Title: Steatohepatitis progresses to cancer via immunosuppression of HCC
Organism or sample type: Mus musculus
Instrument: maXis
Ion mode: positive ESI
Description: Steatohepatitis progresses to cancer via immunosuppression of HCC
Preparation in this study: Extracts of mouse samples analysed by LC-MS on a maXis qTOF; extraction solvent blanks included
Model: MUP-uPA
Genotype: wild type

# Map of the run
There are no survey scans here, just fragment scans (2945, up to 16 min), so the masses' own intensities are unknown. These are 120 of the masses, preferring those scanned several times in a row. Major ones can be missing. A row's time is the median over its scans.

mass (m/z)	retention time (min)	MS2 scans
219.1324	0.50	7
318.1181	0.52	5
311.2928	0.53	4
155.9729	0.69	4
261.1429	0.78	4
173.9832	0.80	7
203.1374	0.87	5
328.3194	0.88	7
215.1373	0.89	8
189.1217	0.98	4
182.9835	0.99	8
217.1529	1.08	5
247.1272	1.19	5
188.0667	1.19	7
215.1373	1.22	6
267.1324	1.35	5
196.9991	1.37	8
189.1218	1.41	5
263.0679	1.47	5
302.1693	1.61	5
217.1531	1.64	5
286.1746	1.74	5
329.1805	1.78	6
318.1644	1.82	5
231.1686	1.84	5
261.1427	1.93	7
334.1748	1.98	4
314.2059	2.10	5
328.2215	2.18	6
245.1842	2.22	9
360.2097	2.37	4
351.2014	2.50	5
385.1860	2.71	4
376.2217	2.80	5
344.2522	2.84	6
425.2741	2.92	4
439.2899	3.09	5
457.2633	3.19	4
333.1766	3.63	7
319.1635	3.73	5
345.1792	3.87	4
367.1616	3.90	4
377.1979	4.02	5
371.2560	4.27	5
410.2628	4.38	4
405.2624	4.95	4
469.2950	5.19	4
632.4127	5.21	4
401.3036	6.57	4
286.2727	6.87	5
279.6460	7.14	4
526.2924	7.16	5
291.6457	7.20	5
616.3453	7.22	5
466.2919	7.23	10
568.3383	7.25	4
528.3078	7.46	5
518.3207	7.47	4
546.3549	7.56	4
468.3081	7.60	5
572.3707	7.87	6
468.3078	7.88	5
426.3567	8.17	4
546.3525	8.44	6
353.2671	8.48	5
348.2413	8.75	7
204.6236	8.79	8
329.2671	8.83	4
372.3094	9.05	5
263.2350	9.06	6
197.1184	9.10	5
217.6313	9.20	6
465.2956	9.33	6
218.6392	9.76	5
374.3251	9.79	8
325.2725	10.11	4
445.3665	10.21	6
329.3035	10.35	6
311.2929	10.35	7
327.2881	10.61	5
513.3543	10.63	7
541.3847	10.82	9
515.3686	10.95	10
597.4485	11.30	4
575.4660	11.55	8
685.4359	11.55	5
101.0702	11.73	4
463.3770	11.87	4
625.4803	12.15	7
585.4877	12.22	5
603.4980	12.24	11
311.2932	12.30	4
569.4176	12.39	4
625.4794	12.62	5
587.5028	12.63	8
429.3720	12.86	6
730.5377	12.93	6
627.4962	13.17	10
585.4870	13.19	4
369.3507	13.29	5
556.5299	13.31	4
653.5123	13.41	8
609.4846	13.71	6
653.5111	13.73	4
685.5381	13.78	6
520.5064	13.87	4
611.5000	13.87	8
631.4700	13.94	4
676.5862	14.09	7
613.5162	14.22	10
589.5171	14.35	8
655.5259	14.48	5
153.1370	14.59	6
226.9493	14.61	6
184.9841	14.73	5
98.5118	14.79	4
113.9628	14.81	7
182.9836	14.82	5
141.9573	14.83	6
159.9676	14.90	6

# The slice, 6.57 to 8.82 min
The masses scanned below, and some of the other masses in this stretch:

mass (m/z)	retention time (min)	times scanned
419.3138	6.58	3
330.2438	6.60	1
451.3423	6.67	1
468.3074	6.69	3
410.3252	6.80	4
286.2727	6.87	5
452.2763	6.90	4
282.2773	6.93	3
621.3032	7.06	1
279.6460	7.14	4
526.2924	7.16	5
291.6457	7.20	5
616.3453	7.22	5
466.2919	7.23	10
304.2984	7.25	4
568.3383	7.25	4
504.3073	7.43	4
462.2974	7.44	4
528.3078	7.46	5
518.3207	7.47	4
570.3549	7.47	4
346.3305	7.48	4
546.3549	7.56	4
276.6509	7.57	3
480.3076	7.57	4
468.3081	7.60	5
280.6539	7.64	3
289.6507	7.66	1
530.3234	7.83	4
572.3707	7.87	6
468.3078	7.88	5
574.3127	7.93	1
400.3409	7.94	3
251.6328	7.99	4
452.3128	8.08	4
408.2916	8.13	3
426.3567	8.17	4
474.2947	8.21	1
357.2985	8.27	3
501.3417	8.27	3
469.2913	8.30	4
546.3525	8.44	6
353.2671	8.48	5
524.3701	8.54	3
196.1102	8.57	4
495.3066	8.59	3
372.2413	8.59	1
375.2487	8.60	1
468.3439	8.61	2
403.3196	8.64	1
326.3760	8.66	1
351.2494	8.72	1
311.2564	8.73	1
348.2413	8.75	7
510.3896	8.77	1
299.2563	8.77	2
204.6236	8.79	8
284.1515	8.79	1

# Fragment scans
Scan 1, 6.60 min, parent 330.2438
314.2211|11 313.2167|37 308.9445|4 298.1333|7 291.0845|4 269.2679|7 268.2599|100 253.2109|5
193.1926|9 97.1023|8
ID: Neutral losses: NH3 to 313.2167. Low-mass fragments fit 97.1023 C7H13+. Tentative formulas, best first: C18H36NO2S+ 0.38. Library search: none.

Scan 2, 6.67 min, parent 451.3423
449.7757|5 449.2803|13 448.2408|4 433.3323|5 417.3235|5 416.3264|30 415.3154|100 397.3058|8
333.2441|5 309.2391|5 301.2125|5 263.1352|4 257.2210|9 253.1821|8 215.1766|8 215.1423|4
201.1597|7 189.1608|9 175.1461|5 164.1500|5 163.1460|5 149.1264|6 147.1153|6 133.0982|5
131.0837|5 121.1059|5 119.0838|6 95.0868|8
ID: Best ion formula, uncertain: C27H47O5+.
Annotated peaks: 95.0868: C7H11+; 119.0838: C9H11+; 131.0837: C10H11+; 147.1153: C11H15+; 163.1460: C12H19+; 175.1461: C13H19+; 189.1608: C14H21+; 215.1423: C15H19O+; 215.1766: C16H23+; 309.2391: C19H33O3+ (C8H14O2 lost); 333.2441: C21H33O3+ (C6H14O2 lost); 397.3058: C27H41O2+ (3 H2O lost); 415.3154: C27H43O3+ (2 H2O lost); 433.3323: C27H45O4+ (H2O lost)

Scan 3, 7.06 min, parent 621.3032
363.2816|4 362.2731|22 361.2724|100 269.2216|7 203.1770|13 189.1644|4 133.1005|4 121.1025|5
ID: Probably LPI 20:4, C29H49O12P, as [M+H]+.
Annotated peaks: 133.1005: C10H13+; 189.1644: C14H21+; 203.1770: C15H23+; 361.2724: C23H37O3+

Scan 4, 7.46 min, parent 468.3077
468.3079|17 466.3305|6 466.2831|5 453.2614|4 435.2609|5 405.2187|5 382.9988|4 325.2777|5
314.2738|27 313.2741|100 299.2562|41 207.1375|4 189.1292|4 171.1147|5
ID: Best ion formula, uncertain: C22H47NO7P+. A better scan would help confirm this.
Annotated peaks: 171.1147: C13H15+; 207.1375: C13H19O2+; 299.2562: C18H35O3+ (C4H12NO4P lost); 313.2741: C19H37O3+ (C3H10NO4P lost); 468.3079: C22H47NO7P+ (precursor)

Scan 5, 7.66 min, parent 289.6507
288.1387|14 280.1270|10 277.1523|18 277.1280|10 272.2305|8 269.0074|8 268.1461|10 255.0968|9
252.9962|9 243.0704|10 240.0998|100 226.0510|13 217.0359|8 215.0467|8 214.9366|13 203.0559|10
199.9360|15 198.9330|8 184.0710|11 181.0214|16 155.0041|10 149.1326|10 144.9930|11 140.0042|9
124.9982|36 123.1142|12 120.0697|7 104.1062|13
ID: Formula: undetermined. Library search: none.

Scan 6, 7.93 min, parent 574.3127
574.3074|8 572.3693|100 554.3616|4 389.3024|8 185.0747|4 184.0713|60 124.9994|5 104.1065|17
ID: Ion formula C28H49NO9P+; adduct and structure open.

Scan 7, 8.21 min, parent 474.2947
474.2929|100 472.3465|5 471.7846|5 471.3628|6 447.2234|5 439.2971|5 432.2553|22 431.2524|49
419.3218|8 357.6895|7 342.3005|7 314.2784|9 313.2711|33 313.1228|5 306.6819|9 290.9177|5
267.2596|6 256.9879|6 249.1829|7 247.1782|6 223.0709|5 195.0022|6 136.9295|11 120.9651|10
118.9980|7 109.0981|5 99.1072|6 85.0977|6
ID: Best ion formula, uncertain: C22H46NNaO6P+.
Annotated peaks: 313.2711: C19H37O3+ (C3H9NNaO3P lost); 342.3005: C20H40NO3+ (C2H6NaO3P lost); 431.2524: C20H41NaO6P+ (C2H5N lost); 474.2929: C22H46NNaO6P+ (precursor)

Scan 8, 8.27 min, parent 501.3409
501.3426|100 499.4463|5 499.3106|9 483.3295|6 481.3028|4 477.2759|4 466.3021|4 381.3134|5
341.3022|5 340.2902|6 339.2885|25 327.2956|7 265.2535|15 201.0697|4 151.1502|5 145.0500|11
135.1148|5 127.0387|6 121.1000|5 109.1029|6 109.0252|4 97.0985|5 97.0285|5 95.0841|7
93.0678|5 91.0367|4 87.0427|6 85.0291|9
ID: Best ion formula, uncertain: C27H49O8+. A better scan would help confirm this.
Annotated peaks: 85.0291: C4H5O2+; 87.0427: C4H7O2+; 91.0367: C3H7O3+; 93.0678: C7H9+; 95.0841: C7H11+; 97.0285: C5H5O2+; 121.1000: C9H13+; 127.0387: C6H7O3+; 135.1148: C10H15+; 145.0500: C6H9O4+; 201.0697: C16H9+; 265.2535: C18H33O+; 339.2885: C21H39O3+ (C6H10O5 lost); 341.3022: C21H41O3+ (C6H8O5 lost); 483.3295: C27H47O7+ (H2O lost); 501.3426: C27H49O8+ (precursor)

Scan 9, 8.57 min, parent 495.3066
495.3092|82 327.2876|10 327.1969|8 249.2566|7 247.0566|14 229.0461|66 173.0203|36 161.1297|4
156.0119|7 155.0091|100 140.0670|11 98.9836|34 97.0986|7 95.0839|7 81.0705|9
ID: Likely formula C24H47O8P ([M+H]+, ion C24H48O8P+).
Annotated peaks: 81.0705: C6H9+; 95.0839: C7H11+; 98.9836: H4O4P+; 155.0091: C3H8O5P+; 173.0203: C3H10O6P+; 249.2566: C18H33+; 327.2876: C20H39O3+ (C4H9O5P lost); 495.3092: C24H48O8P+ (precursor)

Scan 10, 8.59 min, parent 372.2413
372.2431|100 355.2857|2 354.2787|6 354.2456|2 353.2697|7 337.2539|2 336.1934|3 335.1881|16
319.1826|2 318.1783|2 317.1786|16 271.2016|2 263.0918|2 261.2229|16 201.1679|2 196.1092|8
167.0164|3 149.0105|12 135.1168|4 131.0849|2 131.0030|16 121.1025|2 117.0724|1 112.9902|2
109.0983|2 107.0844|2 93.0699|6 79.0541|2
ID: Best ion formula, uncertain: C23H35NOP+. Possibly formed in the source.

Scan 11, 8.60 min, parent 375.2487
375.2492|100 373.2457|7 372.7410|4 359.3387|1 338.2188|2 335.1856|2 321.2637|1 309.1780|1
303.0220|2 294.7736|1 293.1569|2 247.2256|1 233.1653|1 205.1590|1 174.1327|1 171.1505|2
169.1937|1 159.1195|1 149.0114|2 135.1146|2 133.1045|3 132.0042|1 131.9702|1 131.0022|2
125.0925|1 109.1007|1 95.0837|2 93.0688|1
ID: Best ion formula, uncertain: C21H36NaO4+. A better scan would help confirm this.

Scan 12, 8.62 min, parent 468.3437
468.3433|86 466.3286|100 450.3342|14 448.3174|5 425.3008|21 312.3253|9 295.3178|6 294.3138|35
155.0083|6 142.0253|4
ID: Ion formula C23H51NO6P+; adduct and structure open.

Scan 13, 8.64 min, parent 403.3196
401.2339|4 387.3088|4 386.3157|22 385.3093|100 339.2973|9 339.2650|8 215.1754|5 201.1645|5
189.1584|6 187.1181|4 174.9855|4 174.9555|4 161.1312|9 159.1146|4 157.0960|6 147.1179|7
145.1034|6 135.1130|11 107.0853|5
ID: Ion formula C26H43O3+; adduct and structure open. A better scan would help confirm this.
Annotated peaks: 107.0853: C8H11+; 159.1146: C12H15+; 161.1312: C12H17+; 201.1645: C15H21+; 339.2650: C24H35O+; 385.3093: C26H41O2+ (H2O lost)

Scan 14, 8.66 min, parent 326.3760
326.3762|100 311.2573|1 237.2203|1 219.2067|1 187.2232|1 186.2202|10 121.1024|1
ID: [M]+ of C22H48N; a weak lead is Didecyl-dimethylammonium, CCCCCCCCCC[N+](C)(C)CCCCCCCCCC or something close to it.
Annotated peaks: 186.2202: C12H28N+ (C10H20 lost); 326.3762: C22H48N+ (precursor)

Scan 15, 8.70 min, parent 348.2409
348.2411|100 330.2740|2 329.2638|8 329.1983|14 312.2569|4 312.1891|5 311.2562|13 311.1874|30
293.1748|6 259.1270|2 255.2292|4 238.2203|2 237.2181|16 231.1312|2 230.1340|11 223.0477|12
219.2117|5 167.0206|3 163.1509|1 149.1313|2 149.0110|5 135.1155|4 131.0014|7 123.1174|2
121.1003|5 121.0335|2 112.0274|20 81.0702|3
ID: Low-mass fragments fit 123.1174 C9H15+, 81.0702 C6H9+. Formula: undetermined. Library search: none.

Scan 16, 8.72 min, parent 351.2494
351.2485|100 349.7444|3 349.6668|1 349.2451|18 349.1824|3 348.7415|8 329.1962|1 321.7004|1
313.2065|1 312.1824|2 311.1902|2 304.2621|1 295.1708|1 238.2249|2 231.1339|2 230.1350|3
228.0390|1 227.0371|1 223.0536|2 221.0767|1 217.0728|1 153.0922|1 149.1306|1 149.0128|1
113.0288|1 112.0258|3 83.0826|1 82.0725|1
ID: Ion formula C19H36NaO4+; adduct and structure open. This ion alone may not settle the call.

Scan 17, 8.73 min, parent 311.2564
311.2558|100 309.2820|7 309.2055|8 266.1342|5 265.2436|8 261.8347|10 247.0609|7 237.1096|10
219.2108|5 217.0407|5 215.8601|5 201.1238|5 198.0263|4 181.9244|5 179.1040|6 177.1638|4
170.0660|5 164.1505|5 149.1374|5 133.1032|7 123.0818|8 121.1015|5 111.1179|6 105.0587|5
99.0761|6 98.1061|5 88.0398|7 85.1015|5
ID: Ion formula C19H35O3+; adduct and structure open. A better scan would help confirm this.

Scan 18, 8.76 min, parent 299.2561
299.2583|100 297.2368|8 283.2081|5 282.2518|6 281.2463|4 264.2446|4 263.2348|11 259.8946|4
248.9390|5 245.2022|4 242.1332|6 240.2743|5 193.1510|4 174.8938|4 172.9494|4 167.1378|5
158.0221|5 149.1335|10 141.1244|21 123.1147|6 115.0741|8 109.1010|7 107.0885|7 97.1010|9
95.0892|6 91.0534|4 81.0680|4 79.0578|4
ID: Best ion formula, uncertain: C18H35O3+.

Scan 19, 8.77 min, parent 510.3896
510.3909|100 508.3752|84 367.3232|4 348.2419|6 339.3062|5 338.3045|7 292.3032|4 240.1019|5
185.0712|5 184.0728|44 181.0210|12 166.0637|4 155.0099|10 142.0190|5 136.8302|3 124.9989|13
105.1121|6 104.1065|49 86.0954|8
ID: Ion formula C26H57NO6P+; adduct and structure open. Class: Glycerophospholipids.
Annotated peaks: 86.0954: C5H12N+; 104.1065: C5H14NO+; 124.9989: C2H6O4P+; 155.0099: C3H8O5P+; 510.3909: C26H57NO6P+ (precursor)

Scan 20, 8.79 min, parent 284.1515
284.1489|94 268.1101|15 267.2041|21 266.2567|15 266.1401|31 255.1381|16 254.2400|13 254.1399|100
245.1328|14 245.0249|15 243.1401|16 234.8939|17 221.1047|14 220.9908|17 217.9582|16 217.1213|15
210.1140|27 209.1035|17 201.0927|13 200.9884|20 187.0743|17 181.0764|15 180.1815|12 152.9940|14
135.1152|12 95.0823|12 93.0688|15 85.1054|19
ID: Neutral losses: H2O to 266.1401, CH2O to 254.1399. Tentative formulas, best first: C14H23ClN3O+ 0.21. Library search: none.

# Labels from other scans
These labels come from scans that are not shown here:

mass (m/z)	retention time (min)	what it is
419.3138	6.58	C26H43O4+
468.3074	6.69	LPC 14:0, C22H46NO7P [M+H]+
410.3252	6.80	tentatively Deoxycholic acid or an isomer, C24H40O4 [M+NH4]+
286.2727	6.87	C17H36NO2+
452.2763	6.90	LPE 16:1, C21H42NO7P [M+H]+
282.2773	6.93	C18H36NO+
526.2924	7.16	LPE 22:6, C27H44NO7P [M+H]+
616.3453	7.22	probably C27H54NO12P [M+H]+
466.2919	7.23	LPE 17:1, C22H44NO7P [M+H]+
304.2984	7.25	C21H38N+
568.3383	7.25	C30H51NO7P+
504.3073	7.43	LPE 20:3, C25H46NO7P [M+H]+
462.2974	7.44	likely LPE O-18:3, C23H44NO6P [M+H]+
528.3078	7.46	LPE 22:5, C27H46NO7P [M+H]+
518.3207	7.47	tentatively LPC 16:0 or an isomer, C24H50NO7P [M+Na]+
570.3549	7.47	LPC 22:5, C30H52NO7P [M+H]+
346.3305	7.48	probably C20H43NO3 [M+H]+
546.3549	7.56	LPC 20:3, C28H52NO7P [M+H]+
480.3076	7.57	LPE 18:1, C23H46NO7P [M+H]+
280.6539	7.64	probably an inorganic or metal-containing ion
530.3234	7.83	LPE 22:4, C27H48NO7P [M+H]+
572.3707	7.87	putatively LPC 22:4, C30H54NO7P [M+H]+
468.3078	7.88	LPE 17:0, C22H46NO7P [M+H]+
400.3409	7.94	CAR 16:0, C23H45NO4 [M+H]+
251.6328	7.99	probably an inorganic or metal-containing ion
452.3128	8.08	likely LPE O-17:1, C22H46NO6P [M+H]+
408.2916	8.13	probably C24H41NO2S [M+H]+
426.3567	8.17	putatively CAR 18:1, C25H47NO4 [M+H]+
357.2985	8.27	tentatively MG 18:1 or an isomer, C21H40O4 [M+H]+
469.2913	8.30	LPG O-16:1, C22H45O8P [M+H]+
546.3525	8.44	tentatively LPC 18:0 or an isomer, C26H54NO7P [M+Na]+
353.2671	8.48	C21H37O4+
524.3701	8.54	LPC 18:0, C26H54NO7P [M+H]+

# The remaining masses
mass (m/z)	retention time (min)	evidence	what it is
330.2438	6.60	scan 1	no label
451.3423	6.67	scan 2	tentatively C27H47O5+
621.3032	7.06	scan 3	likely LPI 20:4, C29H49O12P [M+H]+
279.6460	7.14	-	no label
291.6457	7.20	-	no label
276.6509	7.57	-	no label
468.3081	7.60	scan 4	tentatively C22H47NO7P+
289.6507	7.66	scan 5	no label
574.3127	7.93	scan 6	probably C28H49NO9P+
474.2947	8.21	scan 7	tentatively C22H46NNaO6P+
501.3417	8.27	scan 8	tentatively C27H49O8+
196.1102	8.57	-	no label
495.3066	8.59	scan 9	probably C24H47O8P [M+H]+
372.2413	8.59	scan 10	tentatively C23H35NOP+
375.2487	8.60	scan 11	tentatively C21H36NaO4+
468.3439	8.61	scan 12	probably C23H51NO6P+
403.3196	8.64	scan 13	probably C26H43O3+
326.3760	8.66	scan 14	tentatively Didecyl-dimethylammonium or an isomer, C22H48N [M]+, usually a lab contaminant
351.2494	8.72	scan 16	probably C19H36NaO4+
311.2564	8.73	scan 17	probably C19H35O3+
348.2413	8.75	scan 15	no label
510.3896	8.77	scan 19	C26H57NO6P+
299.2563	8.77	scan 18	tentatively C18H35O3+
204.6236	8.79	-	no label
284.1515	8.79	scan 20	no label